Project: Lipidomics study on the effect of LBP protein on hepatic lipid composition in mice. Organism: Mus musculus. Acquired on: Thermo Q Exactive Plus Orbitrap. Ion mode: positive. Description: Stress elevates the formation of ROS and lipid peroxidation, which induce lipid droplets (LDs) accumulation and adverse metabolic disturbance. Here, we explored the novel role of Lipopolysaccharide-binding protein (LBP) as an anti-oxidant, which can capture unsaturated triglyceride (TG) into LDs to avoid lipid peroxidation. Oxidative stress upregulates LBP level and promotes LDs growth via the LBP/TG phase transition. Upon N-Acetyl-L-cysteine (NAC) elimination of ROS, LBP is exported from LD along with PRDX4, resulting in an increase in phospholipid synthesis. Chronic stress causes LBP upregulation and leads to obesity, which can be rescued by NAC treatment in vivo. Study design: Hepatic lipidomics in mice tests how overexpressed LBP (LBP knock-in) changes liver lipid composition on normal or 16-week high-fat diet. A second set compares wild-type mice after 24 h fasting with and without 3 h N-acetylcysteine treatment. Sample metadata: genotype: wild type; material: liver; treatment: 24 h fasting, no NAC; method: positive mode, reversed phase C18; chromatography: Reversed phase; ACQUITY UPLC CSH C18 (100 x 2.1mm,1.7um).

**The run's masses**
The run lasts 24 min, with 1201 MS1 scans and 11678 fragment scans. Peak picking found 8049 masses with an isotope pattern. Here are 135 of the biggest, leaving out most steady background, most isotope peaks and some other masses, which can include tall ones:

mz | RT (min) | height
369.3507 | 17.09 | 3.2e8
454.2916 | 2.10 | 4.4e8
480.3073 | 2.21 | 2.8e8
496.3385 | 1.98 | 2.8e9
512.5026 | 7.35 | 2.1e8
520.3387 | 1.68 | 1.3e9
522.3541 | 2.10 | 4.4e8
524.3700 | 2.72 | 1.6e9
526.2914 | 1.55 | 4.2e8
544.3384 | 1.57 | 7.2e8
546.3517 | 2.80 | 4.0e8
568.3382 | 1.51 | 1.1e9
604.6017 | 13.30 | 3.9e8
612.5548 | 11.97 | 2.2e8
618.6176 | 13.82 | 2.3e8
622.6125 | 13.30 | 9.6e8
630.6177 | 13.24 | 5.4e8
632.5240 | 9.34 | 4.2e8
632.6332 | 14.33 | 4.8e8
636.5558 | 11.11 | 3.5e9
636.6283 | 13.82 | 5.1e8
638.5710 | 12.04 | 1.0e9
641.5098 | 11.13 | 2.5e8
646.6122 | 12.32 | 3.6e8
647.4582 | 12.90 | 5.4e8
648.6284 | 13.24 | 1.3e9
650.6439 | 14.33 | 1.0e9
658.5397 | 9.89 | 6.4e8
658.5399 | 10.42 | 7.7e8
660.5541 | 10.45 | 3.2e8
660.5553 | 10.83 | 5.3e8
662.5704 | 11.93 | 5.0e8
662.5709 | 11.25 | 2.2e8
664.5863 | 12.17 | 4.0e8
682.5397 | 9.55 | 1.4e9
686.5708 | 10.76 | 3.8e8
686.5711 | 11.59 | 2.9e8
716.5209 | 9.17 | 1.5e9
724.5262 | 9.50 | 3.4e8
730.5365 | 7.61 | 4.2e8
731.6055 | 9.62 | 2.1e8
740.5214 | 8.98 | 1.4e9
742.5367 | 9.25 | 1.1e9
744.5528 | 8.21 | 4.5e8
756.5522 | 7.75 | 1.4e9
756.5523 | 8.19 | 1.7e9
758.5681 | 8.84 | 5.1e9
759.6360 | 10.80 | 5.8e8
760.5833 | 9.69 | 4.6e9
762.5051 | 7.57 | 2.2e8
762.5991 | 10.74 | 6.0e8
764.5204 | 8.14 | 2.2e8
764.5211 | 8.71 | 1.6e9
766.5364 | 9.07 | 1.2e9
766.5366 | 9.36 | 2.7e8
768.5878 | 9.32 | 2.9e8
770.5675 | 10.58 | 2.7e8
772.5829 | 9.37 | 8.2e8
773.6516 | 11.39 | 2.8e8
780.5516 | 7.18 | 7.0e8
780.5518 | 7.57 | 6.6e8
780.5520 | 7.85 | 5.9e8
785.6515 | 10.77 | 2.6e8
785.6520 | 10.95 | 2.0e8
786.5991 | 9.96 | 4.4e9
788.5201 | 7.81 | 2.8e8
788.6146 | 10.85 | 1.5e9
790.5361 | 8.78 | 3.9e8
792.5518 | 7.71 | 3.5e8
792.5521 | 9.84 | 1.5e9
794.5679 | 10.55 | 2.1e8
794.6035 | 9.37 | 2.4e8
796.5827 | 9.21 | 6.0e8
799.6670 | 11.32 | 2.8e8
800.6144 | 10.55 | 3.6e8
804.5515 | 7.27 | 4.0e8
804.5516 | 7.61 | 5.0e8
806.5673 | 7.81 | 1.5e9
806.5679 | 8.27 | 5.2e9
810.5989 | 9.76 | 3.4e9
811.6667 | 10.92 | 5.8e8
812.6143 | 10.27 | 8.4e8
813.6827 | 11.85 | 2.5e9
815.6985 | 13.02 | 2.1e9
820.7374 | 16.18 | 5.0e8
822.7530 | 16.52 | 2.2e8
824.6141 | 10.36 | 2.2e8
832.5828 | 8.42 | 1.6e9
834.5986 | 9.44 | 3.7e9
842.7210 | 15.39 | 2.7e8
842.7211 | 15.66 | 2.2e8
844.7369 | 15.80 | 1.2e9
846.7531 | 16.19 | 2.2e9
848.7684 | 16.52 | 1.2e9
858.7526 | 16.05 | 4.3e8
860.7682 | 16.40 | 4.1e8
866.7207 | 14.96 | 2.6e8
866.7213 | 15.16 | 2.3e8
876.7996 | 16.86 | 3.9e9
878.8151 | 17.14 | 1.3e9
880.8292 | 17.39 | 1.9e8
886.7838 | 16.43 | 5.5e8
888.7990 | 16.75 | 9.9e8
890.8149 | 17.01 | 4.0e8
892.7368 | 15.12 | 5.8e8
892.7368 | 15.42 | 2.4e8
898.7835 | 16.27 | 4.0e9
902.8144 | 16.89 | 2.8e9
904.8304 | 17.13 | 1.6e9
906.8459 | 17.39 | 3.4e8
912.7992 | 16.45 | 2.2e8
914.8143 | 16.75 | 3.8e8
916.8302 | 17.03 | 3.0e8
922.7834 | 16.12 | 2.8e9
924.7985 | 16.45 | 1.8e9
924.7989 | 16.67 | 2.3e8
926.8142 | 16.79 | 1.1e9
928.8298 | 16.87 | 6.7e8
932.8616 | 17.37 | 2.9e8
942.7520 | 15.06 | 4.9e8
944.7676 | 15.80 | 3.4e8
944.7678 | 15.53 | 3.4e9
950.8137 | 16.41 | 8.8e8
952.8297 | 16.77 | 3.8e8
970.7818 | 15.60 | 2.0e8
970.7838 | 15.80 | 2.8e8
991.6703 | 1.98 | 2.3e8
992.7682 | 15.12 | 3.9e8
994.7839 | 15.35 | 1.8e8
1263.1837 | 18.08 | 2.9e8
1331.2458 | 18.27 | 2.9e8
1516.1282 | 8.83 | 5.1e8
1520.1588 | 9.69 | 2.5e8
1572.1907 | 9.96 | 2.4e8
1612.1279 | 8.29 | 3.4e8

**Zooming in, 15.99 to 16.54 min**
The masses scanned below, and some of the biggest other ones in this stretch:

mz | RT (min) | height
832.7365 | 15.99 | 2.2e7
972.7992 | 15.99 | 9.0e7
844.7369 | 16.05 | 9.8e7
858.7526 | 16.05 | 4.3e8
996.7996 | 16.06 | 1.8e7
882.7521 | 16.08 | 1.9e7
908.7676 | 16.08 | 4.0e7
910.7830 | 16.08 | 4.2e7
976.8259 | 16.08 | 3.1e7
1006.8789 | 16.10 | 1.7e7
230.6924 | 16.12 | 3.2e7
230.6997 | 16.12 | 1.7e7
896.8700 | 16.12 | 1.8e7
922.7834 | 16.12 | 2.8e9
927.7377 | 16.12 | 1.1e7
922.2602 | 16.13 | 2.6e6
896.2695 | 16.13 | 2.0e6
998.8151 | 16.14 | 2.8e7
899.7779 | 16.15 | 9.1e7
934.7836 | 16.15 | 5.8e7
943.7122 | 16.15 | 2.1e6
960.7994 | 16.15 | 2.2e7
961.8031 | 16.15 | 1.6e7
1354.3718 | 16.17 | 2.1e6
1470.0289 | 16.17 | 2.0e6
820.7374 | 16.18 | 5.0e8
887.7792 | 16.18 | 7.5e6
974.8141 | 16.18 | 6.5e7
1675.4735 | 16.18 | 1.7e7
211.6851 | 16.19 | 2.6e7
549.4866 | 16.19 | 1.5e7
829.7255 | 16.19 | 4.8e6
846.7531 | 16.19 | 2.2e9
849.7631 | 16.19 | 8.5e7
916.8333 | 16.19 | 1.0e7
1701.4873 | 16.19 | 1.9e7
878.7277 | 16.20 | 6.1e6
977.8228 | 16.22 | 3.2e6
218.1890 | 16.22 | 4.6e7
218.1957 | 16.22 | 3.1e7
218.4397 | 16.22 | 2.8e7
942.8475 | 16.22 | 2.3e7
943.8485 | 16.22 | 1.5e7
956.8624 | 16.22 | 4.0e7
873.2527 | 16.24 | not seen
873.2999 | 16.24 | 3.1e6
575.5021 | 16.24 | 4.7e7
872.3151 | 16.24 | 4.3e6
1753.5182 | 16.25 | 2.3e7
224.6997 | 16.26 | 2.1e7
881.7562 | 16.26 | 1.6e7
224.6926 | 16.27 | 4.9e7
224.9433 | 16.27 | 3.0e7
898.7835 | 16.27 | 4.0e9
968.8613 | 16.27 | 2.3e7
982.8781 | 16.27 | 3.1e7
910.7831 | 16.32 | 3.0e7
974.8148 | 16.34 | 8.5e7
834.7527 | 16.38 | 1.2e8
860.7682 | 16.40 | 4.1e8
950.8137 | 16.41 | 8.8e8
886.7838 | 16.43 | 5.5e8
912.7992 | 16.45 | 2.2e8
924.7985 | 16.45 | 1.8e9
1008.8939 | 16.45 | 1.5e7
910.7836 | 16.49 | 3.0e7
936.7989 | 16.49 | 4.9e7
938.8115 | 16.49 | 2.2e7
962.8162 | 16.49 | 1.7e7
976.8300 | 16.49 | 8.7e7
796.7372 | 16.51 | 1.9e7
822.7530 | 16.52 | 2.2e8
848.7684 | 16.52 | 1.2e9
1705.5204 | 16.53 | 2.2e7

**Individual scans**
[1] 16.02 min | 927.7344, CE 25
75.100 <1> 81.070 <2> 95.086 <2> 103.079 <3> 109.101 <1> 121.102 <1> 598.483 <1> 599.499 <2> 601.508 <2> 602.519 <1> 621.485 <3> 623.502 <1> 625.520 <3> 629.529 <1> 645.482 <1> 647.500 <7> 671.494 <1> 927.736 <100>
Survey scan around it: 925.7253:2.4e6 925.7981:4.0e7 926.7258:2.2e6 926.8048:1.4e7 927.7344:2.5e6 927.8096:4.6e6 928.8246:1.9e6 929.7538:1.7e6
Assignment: Fragments with one fitting formula: 121.102 C9H13+, 109.101 C8H13+, 95.086 C7H11+, 81.070 C6H9+. Formula: undetermined. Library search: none. The spectrum may be mixed.

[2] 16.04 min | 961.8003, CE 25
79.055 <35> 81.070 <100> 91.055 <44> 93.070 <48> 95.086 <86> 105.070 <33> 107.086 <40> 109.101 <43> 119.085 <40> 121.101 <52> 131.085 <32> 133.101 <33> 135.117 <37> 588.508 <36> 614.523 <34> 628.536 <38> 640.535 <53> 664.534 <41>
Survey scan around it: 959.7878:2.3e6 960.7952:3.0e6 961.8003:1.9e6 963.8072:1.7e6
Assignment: Best ion formula, uncertain: C62H106NO6+.

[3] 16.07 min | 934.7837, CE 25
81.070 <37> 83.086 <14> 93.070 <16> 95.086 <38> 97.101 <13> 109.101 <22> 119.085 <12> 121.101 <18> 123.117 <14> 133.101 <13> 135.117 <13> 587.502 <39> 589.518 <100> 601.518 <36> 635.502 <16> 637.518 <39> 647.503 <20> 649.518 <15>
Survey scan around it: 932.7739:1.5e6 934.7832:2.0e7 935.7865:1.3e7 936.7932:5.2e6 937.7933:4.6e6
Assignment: Best ion formula, uncertain: C58H105NNaO6+. Another ion of the same compound would help confirm this.
Peak assignments:
- 649.518 = C41H70NaO4+
- 647.503 = C41H68NaO4+
- 635.502 = C40H68NaO4+
- 135.117 = C10H15+
- 133.101 = C10H13+
- 123.117 = C9H15+
- 121.101 = C9H13+
- 119.085 = C9H11+
- 109.101 = C8H13+
- 97.101 = C7H13+
- 95.086 = C7H11+
- 93.070 = C7H9+
- 83.086 = C6H11+
- 81.070 = C6H9+

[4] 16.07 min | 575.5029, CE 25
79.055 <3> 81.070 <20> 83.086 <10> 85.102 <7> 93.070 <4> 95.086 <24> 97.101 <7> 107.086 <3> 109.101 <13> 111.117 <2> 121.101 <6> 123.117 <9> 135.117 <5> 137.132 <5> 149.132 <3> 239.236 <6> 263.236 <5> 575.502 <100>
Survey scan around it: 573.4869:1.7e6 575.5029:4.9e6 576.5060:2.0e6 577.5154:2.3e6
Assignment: Best ion formula, uncertain: C37H67O4+. The call may need more than this one scan.
Peak assignments:
- 575.502 = C37H67O4+ precursor
- 263.236 = C18H31O+
- 239.236 = C16H31O+
- 149.132 = C11H17+
- 137.132 = C10H17+
- 135.117 = C10H15+
- 123.117 = C9H15+
- 121.101 = C9H13+
- 111.117 = C8H15+
- 109.101 = C8H13+
- 107.086 = C8H11+
- 97.101 = C7H13+
- 95.086 = C7H11+
- 93.070 = C7H9+
- 85.102 = C6H13+
- 83.086 = C6H11+
- 81.070 = C6H9+
- 79.055 = C6H7+

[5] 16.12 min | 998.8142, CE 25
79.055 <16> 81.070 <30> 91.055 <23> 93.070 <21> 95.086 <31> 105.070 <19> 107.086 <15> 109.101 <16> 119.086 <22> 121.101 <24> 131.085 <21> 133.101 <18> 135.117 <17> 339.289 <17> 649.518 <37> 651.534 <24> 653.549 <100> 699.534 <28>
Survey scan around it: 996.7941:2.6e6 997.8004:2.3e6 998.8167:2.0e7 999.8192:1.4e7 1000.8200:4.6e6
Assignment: Lipid: TG 62:11 (C65H104O6, [M+NH4]+).
Peak assignments:
- 699.534 = C47H71O4+
- 653.549 = C43H73O4+
- 651.534 = C43H71O4+
- 649.518 = C43H69O4+
- 339.289 = C21H39O3+
- 135.117 = C10H15+
- 133.101 = C10H13+
- 131.085 = C10H11+
- 121.101 = C9H13+
- 119.086 = C9H11+
- 109.101 = C8H13+
- 107.086 = C8H11+
- 105.070 = C8H9+
- 95.086 = C7H11+
- 93.070 = C7H9+
- 91.055 = C7H7+
- 81.070 = C6H9+
- 79.055 = C6H7+

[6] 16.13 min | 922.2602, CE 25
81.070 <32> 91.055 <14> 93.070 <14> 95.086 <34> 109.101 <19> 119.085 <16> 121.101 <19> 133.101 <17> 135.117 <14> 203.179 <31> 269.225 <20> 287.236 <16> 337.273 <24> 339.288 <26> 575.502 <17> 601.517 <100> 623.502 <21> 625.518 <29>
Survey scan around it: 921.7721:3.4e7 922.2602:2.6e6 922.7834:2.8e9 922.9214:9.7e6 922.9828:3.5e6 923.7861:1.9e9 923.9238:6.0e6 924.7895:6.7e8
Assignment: Fragments with one fitting formula: 135.117 C10H15+, 133.101 C10H13+, 121.101 C9H13+, 119.085 C9H11+, 109.101 C8H13+, 95.086 C7H11+, 93.070 C7H9+, 91.055 C7H7+, 81.070 C6H9+. Formula: undetermined. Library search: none. The spectrum may be mixed.

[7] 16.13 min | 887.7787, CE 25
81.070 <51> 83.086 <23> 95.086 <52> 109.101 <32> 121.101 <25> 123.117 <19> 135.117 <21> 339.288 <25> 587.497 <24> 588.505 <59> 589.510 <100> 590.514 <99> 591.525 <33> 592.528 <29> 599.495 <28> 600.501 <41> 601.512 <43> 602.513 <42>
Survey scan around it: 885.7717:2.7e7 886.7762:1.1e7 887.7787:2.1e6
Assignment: Ion formula C55H103N2O6+; adduct and structure open. Another ion of the same compound would help confirm this.
Peak assignments:
- 602.513 = C38H68NO4+
- 600.501 = C38H66NO4+
- 592.528 = C37H70NO4+
- 591.525 = C37H69NO4+•
- 590.514 = C37H68NO4+
- 589.510 = C37H67NO4+•
- 135.117 = C10H15+
- 123.117 = C9H15+
- 121.101 = C9H13+
- 109.101 = C8H13+
- 95.086 = C7H11+
- 83.086 = C6H11+
- 81.070 = C6H9+

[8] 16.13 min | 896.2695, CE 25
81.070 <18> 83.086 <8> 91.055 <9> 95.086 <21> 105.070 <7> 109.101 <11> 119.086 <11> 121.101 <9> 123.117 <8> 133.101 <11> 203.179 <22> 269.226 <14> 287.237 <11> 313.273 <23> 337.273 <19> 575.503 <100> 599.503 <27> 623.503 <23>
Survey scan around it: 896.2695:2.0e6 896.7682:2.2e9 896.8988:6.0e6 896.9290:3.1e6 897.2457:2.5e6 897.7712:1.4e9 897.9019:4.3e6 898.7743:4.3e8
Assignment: Fragments with one fitting formula: 133.101 C10H13+, 123.117 C9H15+, 121.101 C9H13+, 119.086 C9H11+, 109.101 C8H13+, 105.070 C8H9+, 95.086 C7H11+, 91.055 C7H7+, 83.086 C6H11+, 81.070 C6H9+. Formula: undetermined. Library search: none. The spectrum may be mixed.

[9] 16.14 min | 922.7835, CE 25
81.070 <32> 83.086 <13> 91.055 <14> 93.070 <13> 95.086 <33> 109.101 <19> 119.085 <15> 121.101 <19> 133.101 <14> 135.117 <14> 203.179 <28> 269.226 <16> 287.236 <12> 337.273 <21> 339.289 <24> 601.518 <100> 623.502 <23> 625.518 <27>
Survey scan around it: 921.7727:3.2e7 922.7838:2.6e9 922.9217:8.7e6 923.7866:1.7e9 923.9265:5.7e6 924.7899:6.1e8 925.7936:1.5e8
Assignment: triacylglycerol; TG 56:7; C59H100O6; [M+NH4]+.
Peak assignments:
- 625.518 = C41H69O4+
- 623.502 = C41H67O4+
- 601.518 = C39H69O4+
- 339.289 = C21H39O3+
- 287.236 = C20H31O+
- 269.226 = C20H29+
- 203.179 = C15H23+
- 135.117 = C10H15+
- 133.101 = C10H13+
- 121.101 = C9H13+
- 119.085 = C9H11+
- 109.101 = C8H13+
- 95.086 = C7H11+
- 93.070 = C7H9+
- 91.055 = C7H7+
- 83.086 = C6H11+
- 81.070 = C6H9+

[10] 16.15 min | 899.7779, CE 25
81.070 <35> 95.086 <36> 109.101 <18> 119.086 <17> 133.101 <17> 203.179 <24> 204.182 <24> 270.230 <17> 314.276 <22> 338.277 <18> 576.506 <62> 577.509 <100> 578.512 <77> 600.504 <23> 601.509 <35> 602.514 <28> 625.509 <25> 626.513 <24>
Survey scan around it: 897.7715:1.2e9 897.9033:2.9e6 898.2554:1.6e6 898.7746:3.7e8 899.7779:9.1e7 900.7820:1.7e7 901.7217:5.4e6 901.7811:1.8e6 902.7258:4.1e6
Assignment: Ion formula C56H103N2O6+; adduct and structure open. Another ion of the same compound would help confirm this.
Peak assignments:
- 626.513 = C40H68NO4+
- 625.509 = C40H67NO4+•
- 602.514 = C38H68NO4+
- 601.509 = C38H67NO4+•
- 577.509 = C36H67NO4+•
- 203.179 = C15H23+
- 133.101 = C10H13+
- 119.086 = C9H11+
- 109.101 = C8H13+
- 95.086 = C7H11+
- 81.070 = C6H9+

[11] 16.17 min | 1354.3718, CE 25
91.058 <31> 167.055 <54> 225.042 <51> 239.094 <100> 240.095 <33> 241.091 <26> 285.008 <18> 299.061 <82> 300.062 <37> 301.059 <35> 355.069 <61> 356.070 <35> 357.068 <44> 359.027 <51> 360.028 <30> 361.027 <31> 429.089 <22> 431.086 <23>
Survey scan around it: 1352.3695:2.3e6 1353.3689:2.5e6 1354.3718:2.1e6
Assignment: Reads as siloxane background ion.

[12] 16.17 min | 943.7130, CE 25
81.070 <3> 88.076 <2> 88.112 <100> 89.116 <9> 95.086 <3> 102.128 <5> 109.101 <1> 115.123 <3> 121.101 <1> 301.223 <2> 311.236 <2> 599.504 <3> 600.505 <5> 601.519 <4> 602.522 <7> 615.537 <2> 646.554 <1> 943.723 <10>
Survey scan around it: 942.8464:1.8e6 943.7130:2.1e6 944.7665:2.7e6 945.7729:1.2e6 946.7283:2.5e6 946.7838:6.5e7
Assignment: Ion formula C59H100KO6+; adduct and structure open. Another ion of the same compound would help confirm this. Much of the strong signal is not assigned to this ion.

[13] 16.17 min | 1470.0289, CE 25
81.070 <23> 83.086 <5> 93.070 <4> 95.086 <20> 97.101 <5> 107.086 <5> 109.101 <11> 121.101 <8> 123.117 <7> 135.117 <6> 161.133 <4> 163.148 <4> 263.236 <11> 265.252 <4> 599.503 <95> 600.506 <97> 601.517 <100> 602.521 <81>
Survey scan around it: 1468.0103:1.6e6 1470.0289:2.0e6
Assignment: Best ion formula, uncertain: C81H148NO17P2+. The selected precursor is its M+1 isotope peak.

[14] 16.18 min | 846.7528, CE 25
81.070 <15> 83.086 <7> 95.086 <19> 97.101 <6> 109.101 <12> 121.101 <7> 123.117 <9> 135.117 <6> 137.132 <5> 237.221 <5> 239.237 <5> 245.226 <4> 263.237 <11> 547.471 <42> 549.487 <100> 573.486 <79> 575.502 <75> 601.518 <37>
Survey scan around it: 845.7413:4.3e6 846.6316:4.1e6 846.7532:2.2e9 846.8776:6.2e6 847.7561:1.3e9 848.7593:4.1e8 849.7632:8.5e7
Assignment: Level 3: TG 50:3 | C53H96O6 | [M+NH4]+.
Peak assignments:
- 601.518 = C39H69O4+
- 575.502 = C37H67O4+
- 573.486 = C37H65O4+
- 549.487 = C35H65O4+
- 547.471 = C35H63O4+
- 263.237 = C18H31O+
- 245.226 = C18H29+
- 239.237 = C16H31O+
- 237.221 = C16H29O+
- 137.132 = C10H17+
- 135.117 = C10H15+
- 123.117 = C9H15+
- 121.101 = C9H13+
- 109.101 = C8H13+
- 97.101 = C7H13+
- 95.086 = C7H11+
- 83.086 = C6H11+
- 81.070 = C6H9+

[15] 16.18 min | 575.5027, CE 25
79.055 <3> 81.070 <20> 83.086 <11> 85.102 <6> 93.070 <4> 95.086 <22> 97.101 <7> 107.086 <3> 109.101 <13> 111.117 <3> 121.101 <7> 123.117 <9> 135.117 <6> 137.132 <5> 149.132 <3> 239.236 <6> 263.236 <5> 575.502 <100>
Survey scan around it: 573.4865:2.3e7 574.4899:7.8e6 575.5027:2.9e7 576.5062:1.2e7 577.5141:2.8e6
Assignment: Ion formula C37H67O4+; adduct and structure open. Likely class: Glycerolipids.
Peak assignments:
- 575.502 = C37H67O4+ precursor
- 263.236 = C18H31O+
- 239.236 = C16H31O+
- 149.132 = C11H17+
- 137.132 = C10H17+
- 135.117 = C10H15+
- 123.117 = C9H15+
- 121.101 = C9H13+
- 111.117 = C8H15+
- 109.101 = C8H13+
- 107.086 = C8H11+
- 97.101 = C7H13+
- 95.086 = C7H11+
- 93.070 = C7H9+
- 85.102 = C6H13+
- 83.086 = C6H11+
- 81.070 = C6H9+
- 79.055 = C6H7+

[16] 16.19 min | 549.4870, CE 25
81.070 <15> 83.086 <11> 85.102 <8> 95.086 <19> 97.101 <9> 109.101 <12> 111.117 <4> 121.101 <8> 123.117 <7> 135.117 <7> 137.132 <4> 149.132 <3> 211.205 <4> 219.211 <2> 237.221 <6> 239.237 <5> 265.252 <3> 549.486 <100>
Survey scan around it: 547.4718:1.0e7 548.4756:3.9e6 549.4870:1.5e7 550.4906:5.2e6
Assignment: Appears at about the same time as scan 14, which has this ion among its fragments, so it may be a piece formed before the scan. From this scan alone: Ion formula C35H65O4+; adduct and structure open. Likely class: Glycerolipids.
Peak assignments:
- 549.486 = C35H65O4+ precursor
- 265.252 = C18H33O+
- 239.237 = C16H31O+
- 237.221 = C16H29O+
- 219.211 = C16H27+
- 211.205 = C14H27O+
- 149.132 = C11H17+
- 137.132 = C10H17+
- 135.117 = C10H15+
- 123.117 = C9H15+
- 121.101 = C9H13+
- 111.117 = C8H15+
- 109.101 = C8H13+
- 97.101 = C7H13+
- 95.086 = C7H11+
- 85.102 = C6H13+
- 83.086 = C6H11+
- 81.070 = C6H9+

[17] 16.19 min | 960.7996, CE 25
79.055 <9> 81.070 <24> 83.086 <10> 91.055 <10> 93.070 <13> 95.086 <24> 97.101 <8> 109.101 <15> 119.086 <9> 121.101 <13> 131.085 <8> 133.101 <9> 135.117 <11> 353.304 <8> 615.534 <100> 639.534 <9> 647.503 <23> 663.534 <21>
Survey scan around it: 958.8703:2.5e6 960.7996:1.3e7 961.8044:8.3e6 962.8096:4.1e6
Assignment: Level 3: TG 59:9 | C62H102O6 | [M+NH4]+. Sum composition; the individual chains are not resolved.
Peak assignments:
- 663.534 = C44H71O4+
- 647.503 = C43H67O4+
- 639.534 = C42H71O4+
- 615.534 = C40H71O4+
- 353.304 = C22H41O3+
- 135.117 = C10H15+
- 133.101 = C10H13+
- 131.085 = C10H11+
- 121.101 = C9H13+
- 119.086 = C9H11+
- 109.101 = C8H13+
- 97.101 = C7H13+
- 95.086 = C7H11+
- 93.070 = C7H9+
- 91.055 = C7H7+
- 83.086 = C6H11+
- 81.070 = C6H9+
- 79.055 = C6H7+

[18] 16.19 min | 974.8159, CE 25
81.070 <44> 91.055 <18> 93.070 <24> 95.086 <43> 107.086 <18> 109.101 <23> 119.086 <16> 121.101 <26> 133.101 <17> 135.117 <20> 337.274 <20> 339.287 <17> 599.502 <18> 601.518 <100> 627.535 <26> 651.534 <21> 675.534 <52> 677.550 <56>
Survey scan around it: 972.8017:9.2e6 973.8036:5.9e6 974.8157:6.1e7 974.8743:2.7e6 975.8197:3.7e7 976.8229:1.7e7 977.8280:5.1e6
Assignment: [M+NH4]+ of TG 60:9, C63H104O6 (rule-based lipid annotation).
Peak assignments:
- 677.550 = C45H73O4+
- 675.534 = C45H71O4+
- 651.534 = C43H71O4+
- 627.535 = C41H71O4+
- 601.518 = C39H69O4+
- 599.502 = C39H67O4+
- 337.274 = C21H37O3+
- 135.117 = C10H15+
- 133.101 = C10H13+
- 121.101 = C9H13+
- 119.086 = C9H11+
- 109.101 = C8H13+
- 107.086 = C8H11+
- 95.086 = C7H11+
- 93.070 = C7H9+
- 91.055 = C7H7+
- 81.070 = C6H9+

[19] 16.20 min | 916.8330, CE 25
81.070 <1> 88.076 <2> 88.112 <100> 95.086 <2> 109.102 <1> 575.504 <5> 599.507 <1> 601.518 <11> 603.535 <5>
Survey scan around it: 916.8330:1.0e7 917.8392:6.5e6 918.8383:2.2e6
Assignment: Ion formula C58H110NO6+; adduct and structure open. Likely class: Glycerolipids.
Peak assignments:
- 603.535 = C39H71O4+
- 601.518 = C39H69O4+
- 575.504 = C37H67O4+

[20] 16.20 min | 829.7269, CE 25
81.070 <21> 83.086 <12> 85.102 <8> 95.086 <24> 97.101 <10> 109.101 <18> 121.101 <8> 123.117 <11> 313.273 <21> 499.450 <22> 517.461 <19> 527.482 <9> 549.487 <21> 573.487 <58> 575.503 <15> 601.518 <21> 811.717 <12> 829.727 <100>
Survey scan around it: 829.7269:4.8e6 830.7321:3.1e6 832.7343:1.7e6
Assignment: Appears at about the same time as scan 14, and together they fit one molecule, C53H96O6, as [M+NH4]+ there and [M+H]+ here. That would make the ion C53H97O6+.
Peak assignments:
- 829.727 = C53H97O6+ precursor
- 811.717 = C53H95O5+ (H2O lost)
- 601.518 = C39H69O4+
- 575.503 = C37H67O4+
- 573.487 = C37H65O4+
- 549.487 = C35H65O4+
- 527.482 = C36H63O2+
- 517.461 = C34H61O3+
- 499.450 = C34H59O2+
- 313.273 = C19H37O3+
- 123.117 = C9H15+
- 121.101 = C9H13+
- 109.101 = C8H13+
- 97.101 = C7H13+
- 95.086 = C7H11+
- 85.102 = C6H13+
- 83.086 = C6H11+
- 81.070 = C6H9+

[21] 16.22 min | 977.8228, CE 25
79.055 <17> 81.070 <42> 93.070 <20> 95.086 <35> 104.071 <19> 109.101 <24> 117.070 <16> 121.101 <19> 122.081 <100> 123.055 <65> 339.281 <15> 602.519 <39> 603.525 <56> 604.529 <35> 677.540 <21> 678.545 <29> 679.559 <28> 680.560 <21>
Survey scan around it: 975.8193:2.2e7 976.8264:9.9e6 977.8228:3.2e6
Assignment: Best ion formula, uncertain: C62H109N2O6+. Another ion of the same compound would help confirm this.
Peak assignments:
- 680.560 = C44H74NO4+
- 678.545 = C44H72NO4+
- 677.540 = C44H71NO4+•
- 604.529 = C38H70NO4+
- 603.525 = C41H67N2O+
- 602.519 = C41H66N2O+•
- 339.281 = C23H35N2+
- 123.055 = C6H7N2O+
- 122.081 = C4H12NO3+
- 121.101 = C9H13+
- 117.070 = C9H9+
- 109.101 = C8H13+
- 104.071 = C4H10NO2+
- 95.086 = C7H11+
- 93.070 = C7H9+
- 81.070 = C6H9+
- 79.055 = C6H7+

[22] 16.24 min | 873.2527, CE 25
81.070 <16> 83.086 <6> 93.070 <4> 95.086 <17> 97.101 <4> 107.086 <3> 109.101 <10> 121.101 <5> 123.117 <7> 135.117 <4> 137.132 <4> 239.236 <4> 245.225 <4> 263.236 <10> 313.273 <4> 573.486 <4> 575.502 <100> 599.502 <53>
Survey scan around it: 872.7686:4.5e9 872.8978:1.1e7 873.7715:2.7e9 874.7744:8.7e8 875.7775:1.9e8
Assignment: Fragments with one fitting formula: 123.117 C9H15+, 121.101 C9H13+, 109.101 C8H13+, 95.086 C7H11+, 83.086 C6H11+, 81.070 C6H9+. Formula: undetermined. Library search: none.

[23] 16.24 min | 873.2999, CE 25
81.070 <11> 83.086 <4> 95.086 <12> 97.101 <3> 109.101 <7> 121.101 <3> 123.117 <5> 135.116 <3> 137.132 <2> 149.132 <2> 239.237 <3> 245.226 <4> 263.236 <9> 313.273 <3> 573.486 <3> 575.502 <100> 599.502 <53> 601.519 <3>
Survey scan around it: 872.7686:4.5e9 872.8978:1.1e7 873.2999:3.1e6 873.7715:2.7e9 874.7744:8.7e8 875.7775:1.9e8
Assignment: Fragments with one fitting formula: 109.101 C8H13+, 95.086 C7H11+, 81.070 C6H9+. Formula: undetermined. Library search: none. The spectrum may be mixed.

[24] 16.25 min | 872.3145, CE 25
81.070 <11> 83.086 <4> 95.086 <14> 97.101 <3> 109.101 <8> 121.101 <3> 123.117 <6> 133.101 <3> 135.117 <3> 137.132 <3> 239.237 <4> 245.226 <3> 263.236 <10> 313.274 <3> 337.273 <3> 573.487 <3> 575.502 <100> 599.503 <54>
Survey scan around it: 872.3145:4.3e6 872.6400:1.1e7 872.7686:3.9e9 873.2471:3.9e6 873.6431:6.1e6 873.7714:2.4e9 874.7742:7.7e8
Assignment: Fragments with one fitting formula: 123.117 C9H15+, 109.101 C8H13+, 95.086 C7H11+, 81.070 C6H9+. Formula: undetermined. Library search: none. The spectrum may be mixed.

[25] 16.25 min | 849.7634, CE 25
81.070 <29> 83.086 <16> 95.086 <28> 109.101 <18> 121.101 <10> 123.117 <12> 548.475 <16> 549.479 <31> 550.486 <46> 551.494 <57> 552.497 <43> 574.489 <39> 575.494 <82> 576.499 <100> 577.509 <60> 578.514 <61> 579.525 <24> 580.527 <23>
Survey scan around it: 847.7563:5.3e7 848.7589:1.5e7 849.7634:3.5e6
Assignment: Best ion formula, uncertain: C52H101N2O6+. Another ion of the same compound would help confirm this.
Peak assignments:
- 578.514 = C36H68NO4+
- 577.509 = C36H67NO4+•
- 576.499 = C36H66NO4+
- 575.494 = C36H65NO4+•
- 552.497 = C34H66NO4+
- 550.486 = C34H64NO4+
- 123.117 = C9H15+
- 121.101 = C9H13+
- 109.101 = C8H13+
- 95.086 = C7H11+
- 83.086 = C6H11+
- 81.070 = C6H9+

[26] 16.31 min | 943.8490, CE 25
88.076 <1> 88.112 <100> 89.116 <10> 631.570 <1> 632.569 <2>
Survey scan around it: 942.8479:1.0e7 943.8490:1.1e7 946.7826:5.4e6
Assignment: Best ion formula, uncertain: C60H112NO6+. The selected precursor is its M+1 isotope peak.

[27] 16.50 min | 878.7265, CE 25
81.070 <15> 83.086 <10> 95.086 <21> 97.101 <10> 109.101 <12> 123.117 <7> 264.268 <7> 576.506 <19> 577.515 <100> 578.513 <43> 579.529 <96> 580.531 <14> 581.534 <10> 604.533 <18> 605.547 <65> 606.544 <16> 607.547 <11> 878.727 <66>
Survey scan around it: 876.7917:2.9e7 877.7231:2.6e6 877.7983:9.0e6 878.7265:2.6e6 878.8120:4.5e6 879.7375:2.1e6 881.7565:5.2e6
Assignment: Ion formula C55H98NaO6+; adduct and structure open. The selected precursor is its M+1 isotope peak. The spectrum may be mixed.

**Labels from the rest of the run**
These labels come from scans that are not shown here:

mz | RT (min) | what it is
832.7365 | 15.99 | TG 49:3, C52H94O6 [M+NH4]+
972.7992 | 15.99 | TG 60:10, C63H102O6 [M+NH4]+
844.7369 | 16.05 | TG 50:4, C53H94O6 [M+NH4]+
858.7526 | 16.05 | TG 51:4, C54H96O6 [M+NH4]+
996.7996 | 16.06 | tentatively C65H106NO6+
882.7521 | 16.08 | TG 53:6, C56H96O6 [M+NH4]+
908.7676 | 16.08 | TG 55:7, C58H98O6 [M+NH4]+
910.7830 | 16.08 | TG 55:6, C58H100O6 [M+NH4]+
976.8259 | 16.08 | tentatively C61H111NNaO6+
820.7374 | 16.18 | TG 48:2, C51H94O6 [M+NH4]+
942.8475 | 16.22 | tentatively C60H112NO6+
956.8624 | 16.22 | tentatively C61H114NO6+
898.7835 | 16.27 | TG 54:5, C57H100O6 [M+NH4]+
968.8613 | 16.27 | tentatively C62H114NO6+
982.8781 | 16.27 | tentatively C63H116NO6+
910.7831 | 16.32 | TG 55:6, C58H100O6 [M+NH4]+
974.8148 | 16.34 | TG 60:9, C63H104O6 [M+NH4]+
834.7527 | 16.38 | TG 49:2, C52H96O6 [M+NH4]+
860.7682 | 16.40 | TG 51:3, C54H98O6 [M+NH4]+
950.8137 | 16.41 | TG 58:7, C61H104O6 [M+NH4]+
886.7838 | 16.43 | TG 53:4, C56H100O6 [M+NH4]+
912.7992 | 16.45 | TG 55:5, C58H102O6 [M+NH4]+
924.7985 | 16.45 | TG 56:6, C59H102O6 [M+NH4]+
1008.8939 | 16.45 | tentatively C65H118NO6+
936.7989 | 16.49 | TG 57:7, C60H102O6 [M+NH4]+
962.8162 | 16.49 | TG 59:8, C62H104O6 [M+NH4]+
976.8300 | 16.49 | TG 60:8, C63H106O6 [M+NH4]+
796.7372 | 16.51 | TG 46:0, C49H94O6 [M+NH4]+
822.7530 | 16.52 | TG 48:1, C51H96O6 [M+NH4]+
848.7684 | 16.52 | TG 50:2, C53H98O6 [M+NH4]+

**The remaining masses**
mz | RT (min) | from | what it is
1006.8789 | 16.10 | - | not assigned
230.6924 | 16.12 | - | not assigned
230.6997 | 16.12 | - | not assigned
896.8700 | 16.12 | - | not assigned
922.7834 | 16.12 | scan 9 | TG 56:7, C59H100O6 [M+NH4]+
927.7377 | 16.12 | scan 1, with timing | probably [M+Na]+ of the molecule that gives 922.7834 (TG 56:7)
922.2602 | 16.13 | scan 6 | not assigned
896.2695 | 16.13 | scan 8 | not assigned
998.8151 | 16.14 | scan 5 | TG 62:11, C65H104O6 [M+NH4]+
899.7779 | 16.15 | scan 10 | probably C56H103N2O6+
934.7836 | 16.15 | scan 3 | tentatively C58H105NNaO6+
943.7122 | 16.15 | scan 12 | probably C59H100KO6+ (the spectrum may be mixed)
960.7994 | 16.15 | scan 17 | TG 59:9, C62H102O6 [M+NH4]+
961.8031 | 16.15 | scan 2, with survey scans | probably an isotope peak of 960.7994
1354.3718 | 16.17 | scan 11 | probably a siloxane background ion
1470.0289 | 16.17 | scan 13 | perhaps an isotope peak of C81H148NO17P2+
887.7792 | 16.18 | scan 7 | probably C55H103N2O6+
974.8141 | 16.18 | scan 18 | TG 60:9, C63H104O6 [M+NH4]+
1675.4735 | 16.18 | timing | probably [2M+NH4]+ of the molecule that gives 846.7531 (TG 50:3)
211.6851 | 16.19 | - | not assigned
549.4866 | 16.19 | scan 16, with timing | C35H65O4+, probably an in-source fragment of the molecule that gives 846.7531 (TG 50:3)
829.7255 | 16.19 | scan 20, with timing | probably [M+H]+ of the molecule that gives 846.7531 (TG 50:3)
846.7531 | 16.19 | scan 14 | TG 50:3, C53H96O6 [M+NH4]+
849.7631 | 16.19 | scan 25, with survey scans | probably an isotope peak of 846.7531, and not the ion that its scan alone suggests
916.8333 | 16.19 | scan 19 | C58H110NO6+
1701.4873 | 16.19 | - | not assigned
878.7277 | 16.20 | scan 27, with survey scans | probably an isotope peak of 877.7234
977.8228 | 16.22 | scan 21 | tentatively C62H109N2O6+
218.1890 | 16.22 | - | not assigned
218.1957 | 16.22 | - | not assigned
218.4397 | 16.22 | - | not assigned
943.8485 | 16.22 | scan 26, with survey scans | probably an isotope peak of 942.8475
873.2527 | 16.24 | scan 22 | not assigned
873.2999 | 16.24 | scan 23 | not assigned
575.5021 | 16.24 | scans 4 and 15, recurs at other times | tentatively C37H67O4+ (perhaps background, or a peak's tail)
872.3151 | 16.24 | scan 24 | not assigned
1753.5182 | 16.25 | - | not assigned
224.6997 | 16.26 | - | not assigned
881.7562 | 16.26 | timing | probably [M+H]+ of the molecule that gives 898.7835 (TG 54:5)
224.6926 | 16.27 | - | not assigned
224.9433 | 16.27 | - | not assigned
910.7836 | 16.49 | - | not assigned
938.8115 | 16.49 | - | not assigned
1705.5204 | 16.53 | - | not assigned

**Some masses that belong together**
- At 16.12 min, 2 masses probably come from one molecule, TG 56:7 (C59H100O6): 922.7834 [M+NH4]+ and 927.7377 [M+Na]+.
- At 16.19 min, 4 masses probably come from one molecule, TG 50:3 (C53H96O6): 846.7531 [M+NH4]+, 829.7255 [M+H]+, 1675.4735 [2M+NH4]+ and 549.4866 fragment.
- At 16.27 min, 2 masses probably come from one molecule, TG 54:5 (C57H100O6): 898.7835 [M+NH4]+ and 881.7562 [M+H]+.